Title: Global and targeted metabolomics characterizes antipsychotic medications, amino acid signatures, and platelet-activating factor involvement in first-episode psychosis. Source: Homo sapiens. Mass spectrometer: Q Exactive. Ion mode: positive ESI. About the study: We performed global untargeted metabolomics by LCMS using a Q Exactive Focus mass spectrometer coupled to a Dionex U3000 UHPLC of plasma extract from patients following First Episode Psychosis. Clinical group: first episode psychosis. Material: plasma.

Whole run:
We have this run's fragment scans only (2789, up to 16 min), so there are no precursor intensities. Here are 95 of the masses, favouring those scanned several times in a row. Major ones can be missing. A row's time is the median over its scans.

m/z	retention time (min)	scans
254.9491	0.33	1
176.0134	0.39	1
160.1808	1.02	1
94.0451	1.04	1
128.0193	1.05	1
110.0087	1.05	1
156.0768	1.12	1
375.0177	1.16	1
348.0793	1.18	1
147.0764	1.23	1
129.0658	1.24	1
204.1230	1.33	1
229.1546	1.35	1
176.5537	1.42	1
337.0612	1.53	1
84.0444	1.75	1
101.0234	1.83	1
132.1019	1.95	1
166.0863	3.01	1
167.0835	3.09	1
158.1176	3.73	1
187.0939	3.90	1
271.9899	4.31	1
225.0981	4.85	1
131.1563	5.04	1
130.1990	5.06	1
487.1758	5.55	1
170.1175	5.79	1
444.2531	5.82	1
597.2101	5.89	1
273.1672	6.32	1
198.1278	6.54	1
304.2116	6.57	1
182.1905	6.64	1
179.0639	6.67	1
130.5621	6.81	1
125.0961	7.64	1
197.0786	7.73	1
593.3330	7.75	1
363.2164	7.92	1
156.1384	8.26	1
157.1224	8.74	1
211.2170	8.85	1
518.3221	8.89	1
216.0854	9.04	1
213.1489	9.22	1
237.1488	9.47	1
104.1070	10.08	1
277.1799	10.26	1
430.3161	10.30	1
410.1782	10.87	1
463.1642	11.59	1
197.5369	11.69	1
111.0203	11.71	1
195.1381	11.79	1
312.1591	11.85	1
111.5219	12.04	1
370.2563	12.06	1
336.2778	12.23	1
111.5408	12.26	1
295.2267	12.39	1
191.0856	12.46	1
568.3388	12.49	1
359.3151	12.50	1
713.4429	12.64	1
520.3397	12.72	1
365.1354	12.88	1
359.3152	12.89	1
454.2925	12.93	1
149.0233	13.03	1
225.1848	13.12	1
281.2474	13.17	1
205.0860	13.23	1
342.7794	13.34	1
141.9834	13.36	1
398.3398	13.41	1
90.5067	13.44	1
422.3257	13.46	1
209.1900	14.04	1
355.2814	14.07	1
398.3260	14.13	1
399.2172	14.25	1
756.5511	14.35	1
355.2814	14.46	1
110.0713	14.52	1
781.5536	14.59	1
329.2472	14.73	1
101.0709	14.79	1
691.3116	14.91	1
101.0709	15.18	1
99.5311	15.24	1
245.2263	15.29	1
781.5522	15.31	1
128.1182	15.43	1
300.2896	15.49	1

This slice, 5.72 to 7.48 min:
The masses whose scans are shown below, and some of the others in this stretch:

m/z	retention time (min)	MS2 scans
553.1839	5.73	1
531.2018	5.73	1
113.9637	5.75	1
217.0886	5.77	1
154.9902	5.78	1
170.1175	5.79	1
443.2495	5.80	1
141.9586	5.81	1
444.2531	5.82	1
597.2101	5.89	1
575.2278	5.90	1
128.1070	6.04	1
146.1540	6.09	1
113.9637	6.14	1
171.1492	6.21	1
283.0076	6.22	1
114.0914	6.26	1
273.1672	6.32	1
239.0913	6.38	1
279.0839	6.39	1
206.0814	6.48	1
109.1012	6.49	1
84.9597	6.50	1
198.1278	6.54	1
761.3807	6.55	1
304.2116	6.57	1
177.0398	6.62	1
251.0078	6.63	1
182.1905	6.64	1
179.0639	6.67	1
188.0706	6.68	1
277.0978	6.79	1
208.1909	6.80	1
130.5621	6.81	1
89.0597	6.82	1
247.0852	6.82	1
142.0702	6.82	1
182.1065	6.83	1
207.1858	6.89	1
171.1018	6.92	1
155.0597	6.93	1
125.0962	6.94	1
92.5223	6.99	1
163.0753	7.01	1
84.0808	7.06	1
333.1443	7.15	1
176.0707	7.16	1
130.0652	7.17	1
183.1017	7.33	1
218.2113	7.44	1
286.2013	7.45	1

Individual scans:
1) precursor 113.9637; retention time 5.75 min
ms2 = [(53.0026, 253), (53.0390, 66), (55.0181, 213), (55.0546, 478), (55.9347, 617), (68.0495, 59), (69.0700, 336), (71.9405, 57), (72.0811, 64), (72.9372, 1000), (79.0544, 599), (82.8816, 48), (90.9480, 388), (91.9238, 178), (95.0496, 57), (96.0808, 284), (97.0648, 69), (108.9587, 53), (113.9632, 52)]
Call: Probably not a sample metabolite as such: iron adduct ion, FeC2H4NO+.

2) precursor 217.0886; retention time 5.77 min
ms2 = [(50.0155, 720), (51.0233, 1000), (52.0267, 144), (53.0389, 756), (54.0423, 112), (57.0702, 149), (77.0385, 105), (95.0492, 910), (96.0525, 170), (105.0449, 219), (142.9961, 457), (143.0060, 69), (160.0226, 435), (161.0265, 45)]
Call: Low-mass fragments fit 95.0492 C6H7O+, 57.0702 C4H9+, 53.0389 C4H5+, 51.0233 C4H3+. Ranked ion formulas (unconfirmed): C10H17O3S+ 0.26. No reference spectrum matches.

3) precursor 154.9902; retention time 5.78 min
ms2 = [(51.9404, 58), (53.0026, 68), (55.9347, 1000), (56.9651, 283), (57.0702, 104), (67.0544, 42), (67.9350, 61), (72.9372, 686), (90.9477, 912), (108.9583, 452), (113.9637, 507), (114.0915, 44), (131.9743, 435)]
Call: Likely inorganic or metal-containing ion.

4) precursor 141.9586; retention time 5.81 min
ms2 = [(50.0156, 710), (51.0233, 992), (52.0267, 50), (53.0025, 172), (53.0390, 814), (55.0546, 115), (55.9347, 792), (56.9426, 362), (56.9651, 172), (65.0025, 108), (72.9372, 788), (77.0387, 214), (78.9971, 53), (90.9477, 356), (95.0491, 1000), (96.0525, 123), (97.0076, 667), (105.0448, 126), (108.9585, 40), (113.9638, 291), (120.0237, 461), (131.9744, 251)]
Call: Probably not a sample metabolite as such: iron adduct ion, FeC3H4NO2+.

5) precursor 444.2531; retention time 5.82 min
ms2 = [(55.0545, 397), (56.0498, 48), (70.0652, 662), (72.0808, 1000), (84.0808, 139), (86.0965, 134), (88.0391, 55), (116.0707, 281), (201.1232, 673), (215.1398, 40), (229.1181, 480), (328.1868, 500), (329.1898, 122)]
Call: Likely formula C20H34N4O7 ([M+H]+, ion C20H35N4O7+). What was isolated is the M+1 isotope of that ion.

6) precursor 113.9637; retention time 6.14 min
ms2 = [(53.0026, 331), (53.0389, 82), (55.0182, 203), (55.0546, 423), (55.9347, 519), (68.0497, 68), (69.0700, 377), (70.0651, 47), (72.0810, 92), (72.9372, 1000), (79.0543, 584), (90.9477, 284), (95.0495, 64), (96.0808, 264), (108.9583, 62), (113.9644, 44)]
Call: Probably not a sample metabolite as such: iron adduct ion, FeC2H4NO+.

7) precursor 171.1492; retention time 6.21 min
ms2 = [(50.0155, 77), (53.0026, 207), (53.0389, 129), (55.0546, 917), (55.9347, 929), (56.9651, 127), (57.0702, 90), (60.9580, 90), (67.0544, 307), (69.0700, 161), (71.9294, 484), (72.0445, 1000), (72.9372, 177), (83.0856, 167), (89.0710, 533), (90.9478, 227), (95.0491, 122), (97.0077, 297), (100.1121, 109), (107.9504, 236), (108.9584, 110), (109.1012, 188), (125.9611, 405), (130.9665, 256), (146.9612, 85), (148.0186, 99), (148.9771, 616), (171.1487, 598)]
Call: Likely formula C9H18N2O ([M+H]+, ion C9H19N2O+).

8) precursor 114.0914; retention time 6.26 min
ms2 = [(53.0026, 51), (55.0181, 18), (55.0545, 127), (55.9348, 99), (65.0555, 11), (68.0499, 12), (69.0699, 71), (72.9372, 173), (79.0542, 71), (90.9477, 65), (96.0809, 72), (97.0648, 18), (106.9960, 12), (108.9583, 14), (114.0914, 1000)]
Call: The ion is C6H12NO+.
Annotated peaks: 53.0026 = C3HO+; 55.0181 = C3H3O+ loss of C3H9N; 55.0545 = C4H7+ loss of C2H5NO; 68.0499 = C4H6N+ loss of C2H6O; 69.0699 = C5H9+ loss of CH3NO; 79.0542 = C6H7+ loss of H2O + NH3; 96.0809 = C6H10N+ loss of H2O; 97.0648 = C6H9O+ loss of NH3; 114.0914 = C6H12NO+ (precursor)

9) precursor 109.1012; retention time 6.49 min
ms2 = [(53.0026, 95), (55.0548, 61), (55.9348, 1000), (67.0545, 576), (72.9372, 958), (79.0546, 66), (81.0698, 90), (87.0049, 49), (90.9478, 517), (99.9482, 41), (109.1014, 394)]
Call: The ion is C8H13+. Possibly formed in the source. Much of the strong signal is not assigned to this ion.

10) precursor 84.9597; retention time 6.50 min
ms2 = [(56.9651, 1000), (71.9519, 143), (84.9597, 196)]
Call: Likely inorganic or metal-containing ion.

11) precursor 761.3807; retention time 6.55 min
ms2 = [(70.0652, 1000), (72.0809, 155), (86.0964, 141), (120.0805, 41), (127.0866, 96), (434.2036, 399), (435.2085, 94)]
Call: Low-mass fragments fit 127.0866 C6H11N2O+, 86.0964 C5H12N+, 72.0809 C4H10N+, 70.0652 C4H8N+. Possible markers: 70.0652 (proline immonium). No confident formula. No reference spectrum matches.

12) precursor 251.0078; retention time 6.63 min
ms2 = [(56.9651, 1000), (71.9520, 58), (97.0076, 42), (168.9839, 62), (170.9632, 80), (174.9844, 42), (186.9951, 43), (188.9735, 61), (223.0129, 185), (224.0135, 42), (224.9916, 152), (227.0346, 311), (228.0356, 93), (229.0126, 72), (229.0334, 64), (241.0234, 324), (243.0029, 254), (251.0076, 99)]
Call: Probably not a sample metabolite as such: calcium adduct ion, CaC7H10NO5Na+.

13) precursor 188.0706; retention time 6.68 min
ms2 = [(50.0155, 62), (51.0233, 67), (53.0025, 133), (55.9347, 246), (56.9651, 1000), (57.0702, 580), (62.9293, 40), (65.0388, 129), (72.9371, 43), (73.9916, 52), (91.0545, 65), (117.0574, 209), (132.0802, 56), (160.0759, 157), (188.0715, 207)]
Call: The ion is C11H10NO2+. This ion alone may not settle the call.

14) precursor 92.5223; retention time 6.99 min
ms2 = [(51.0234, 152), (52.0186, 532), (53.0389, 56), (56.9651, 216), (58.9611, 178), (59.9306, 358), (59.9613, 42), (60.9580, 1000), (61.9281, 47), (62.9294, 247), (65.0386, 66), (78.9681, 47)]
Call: No confident formula. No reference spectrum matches.

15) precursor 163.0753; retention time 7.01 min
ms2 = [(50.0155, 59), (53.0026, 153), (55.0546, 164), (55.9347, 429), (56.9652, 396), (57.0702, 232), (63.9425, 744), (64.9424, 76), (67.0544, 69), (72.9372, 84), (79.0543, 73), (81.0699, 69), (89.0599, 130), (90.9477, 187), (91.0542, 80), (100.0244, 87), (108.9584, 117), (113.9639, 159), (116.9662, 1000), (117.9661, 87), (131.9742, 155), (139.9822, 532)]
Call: The ion is C10H11O2+. A better scan would help confirm this. Much of the strong signal is not assigned to this ion.

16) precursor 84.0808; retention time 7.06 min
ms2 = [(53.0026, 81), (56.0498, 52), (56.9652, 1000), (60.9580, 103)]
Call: The ion is C5H10N+. A better scan would help confirm this. Much of the strong signal is not assigned to this ion.

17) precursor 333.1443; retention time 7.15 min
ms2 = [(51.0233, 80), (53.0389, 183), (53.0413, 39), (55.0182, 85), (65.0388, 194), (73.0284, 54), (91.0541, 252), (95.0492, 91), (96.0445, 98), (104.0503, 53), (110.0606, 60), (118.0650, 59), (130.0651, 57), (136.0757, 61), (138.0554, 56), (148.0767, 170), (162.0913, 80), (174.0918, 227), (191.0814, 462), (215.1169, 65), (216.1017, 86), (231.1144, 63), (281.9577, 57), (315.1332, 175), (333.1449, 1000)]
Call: The ion is C17H21N2O5+.
Possible structures for C17H20N2O5 [M+H]+ (probability): Cc1ccc2c(c1)N1C(=O)OCC1CCN(C(=O)CCC(=O)O)C2 15%; something else 85%
Annotated peaks: 51.0233 = C4H3+; 53.0389 = C4H5+; 55.0182 = C3H3O+; 65.0388 = C5H5+; 73.0284 = C3H5O2+; 91.0541 = C7H7+; 95.0492 = C6H7O+; 96.0445 = C5H6NO+; 104.0503 = C7H6N+; 110.0606 = C6H8NO+; 118.0650 = C8H8N+; 130.0651 = C9H8N+; 136.0757 = C8H10NO+; 138.0554 = C7H8NO2+; 148.0767 = C9H10NO+; 162.0913 = C10H12NO+; 174.0918 = C11H12NO+; 191.0814 = C10H11N2O2+; 216.1017 = C13H14NO2+; 315.1332 = C17H19N2O4+ loss of H2O; 333.1449 = C17H21N2O5+ (precursor)

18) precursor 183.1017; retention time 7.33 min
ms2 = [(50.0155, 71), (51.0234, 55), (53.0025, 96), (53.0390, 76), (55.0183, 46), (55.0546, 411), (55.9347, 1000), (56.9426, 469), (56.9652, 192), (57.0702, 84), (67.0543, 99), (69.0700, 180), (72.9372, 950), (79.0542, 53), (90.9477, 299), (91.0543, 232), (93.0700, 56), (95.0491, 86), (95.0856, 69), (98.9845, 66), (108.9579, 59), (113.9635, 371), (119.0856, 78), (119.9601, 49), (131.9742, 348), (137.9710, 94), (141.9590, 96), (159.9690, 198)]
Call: Best ion formula, uncertain: C10H15O3+. Much of the strong signal is not assigned to this ion.

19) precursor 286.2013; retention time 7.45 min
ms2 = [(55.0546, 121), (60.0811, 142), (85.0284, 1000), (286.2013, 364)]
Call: [M+H]+ of CAR 8:1, C15H27NO4 (rule-based lipid annotation).
Annotated peaks: 55.0546 = C4H7+; 60.0811 = C3H10N+; 85.0284 = C4H5O2+; 286.2013 = C15H28NO4+ (precursor)

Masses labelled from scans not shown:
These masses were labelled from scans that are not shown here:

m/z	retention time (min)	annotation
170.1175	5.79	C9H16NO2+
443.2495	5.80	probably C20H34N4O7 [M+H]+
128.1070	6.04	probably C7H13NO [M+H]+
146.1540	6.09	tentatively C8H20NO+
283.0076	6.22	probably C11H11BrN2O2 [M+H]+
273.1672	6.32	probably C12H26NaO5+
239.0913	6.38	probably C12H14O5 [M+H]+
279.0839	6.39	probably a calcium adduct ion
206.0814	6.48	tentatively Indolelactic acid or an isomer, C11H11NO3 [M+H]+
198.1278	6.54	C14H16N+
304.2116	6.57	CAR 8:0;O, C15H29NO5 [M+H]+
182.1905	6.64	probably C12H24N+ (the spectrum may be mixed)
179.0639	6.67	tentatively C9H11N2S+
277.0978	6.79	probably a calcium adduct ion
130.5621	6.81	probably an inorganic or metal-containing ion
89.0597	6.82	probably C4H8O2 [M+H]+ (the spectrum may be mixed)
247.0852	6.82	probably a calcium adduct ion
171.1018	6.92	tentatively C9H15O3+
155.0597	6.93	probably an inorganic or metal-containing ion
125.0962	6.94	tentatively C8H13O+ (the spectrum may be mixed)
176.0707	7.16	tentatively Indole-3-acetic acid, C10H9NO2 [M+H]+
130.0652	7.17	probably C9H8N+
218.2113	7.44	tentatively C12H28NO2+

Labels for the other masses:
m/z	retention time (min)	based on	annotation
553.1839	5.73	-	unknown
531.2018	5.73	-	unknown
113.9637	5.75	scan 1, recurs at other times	probably an iron adduct ion (perhaps background, or a peak's tail)
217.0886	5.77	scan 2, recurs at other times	unknown (perhaps background, or a peak's tail)
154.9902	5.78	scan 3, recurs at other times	probably an inorganic or metal-containing ion (perhaps background, or a peak's tail)
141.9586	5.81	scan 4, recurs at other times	probably an iron adduct ion (perhaps background, or a peak's tail)
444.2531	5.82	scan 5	perhaps an isotope peak of C20H35N4O7+
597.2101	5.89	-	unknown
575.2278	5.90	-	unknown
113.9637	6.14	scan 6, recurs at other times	probably an iron adduct ion (perhaps background, or a peak's tail)
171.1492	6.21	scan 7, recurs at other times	probably C9H18N2O [M+H]+ (perhaps background, or a peak's tail)
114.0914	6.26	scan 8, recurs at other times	C6H12NO+ (perhaps background, or a peak's tail)
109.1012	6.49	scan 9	probably C8H13+ (the spectrum may be mixed)
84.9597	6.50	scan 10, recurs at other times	probably an inorganic or metal-containing ion (perhaps background, or a peak's tail)
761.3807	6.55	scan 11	unknown
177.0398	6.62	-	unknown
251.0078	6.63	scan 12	probably a calcium adduct ion
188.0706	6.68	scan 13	probably C11H10NO2+
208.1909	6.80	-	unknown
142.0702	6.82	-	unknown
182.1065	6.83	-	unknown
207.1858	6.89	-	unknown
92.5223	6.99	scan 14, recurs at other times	unknown (perhaps background, or a peak's tail)
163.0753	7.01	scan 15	probably C10H11O2+ (the spectrum may be mixed)
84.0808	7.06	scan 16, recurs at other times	probably C5H10N+ (the spectrum may be mixed) (perhaps background, or a peak's tail)
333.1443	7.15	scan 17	C17H21N2O5+
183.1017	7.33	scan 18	tentatively C10H15O3+ (the spectrum may be mixed)
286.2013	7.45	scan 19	CAR 8:1, C15H27NO4 [M+H]+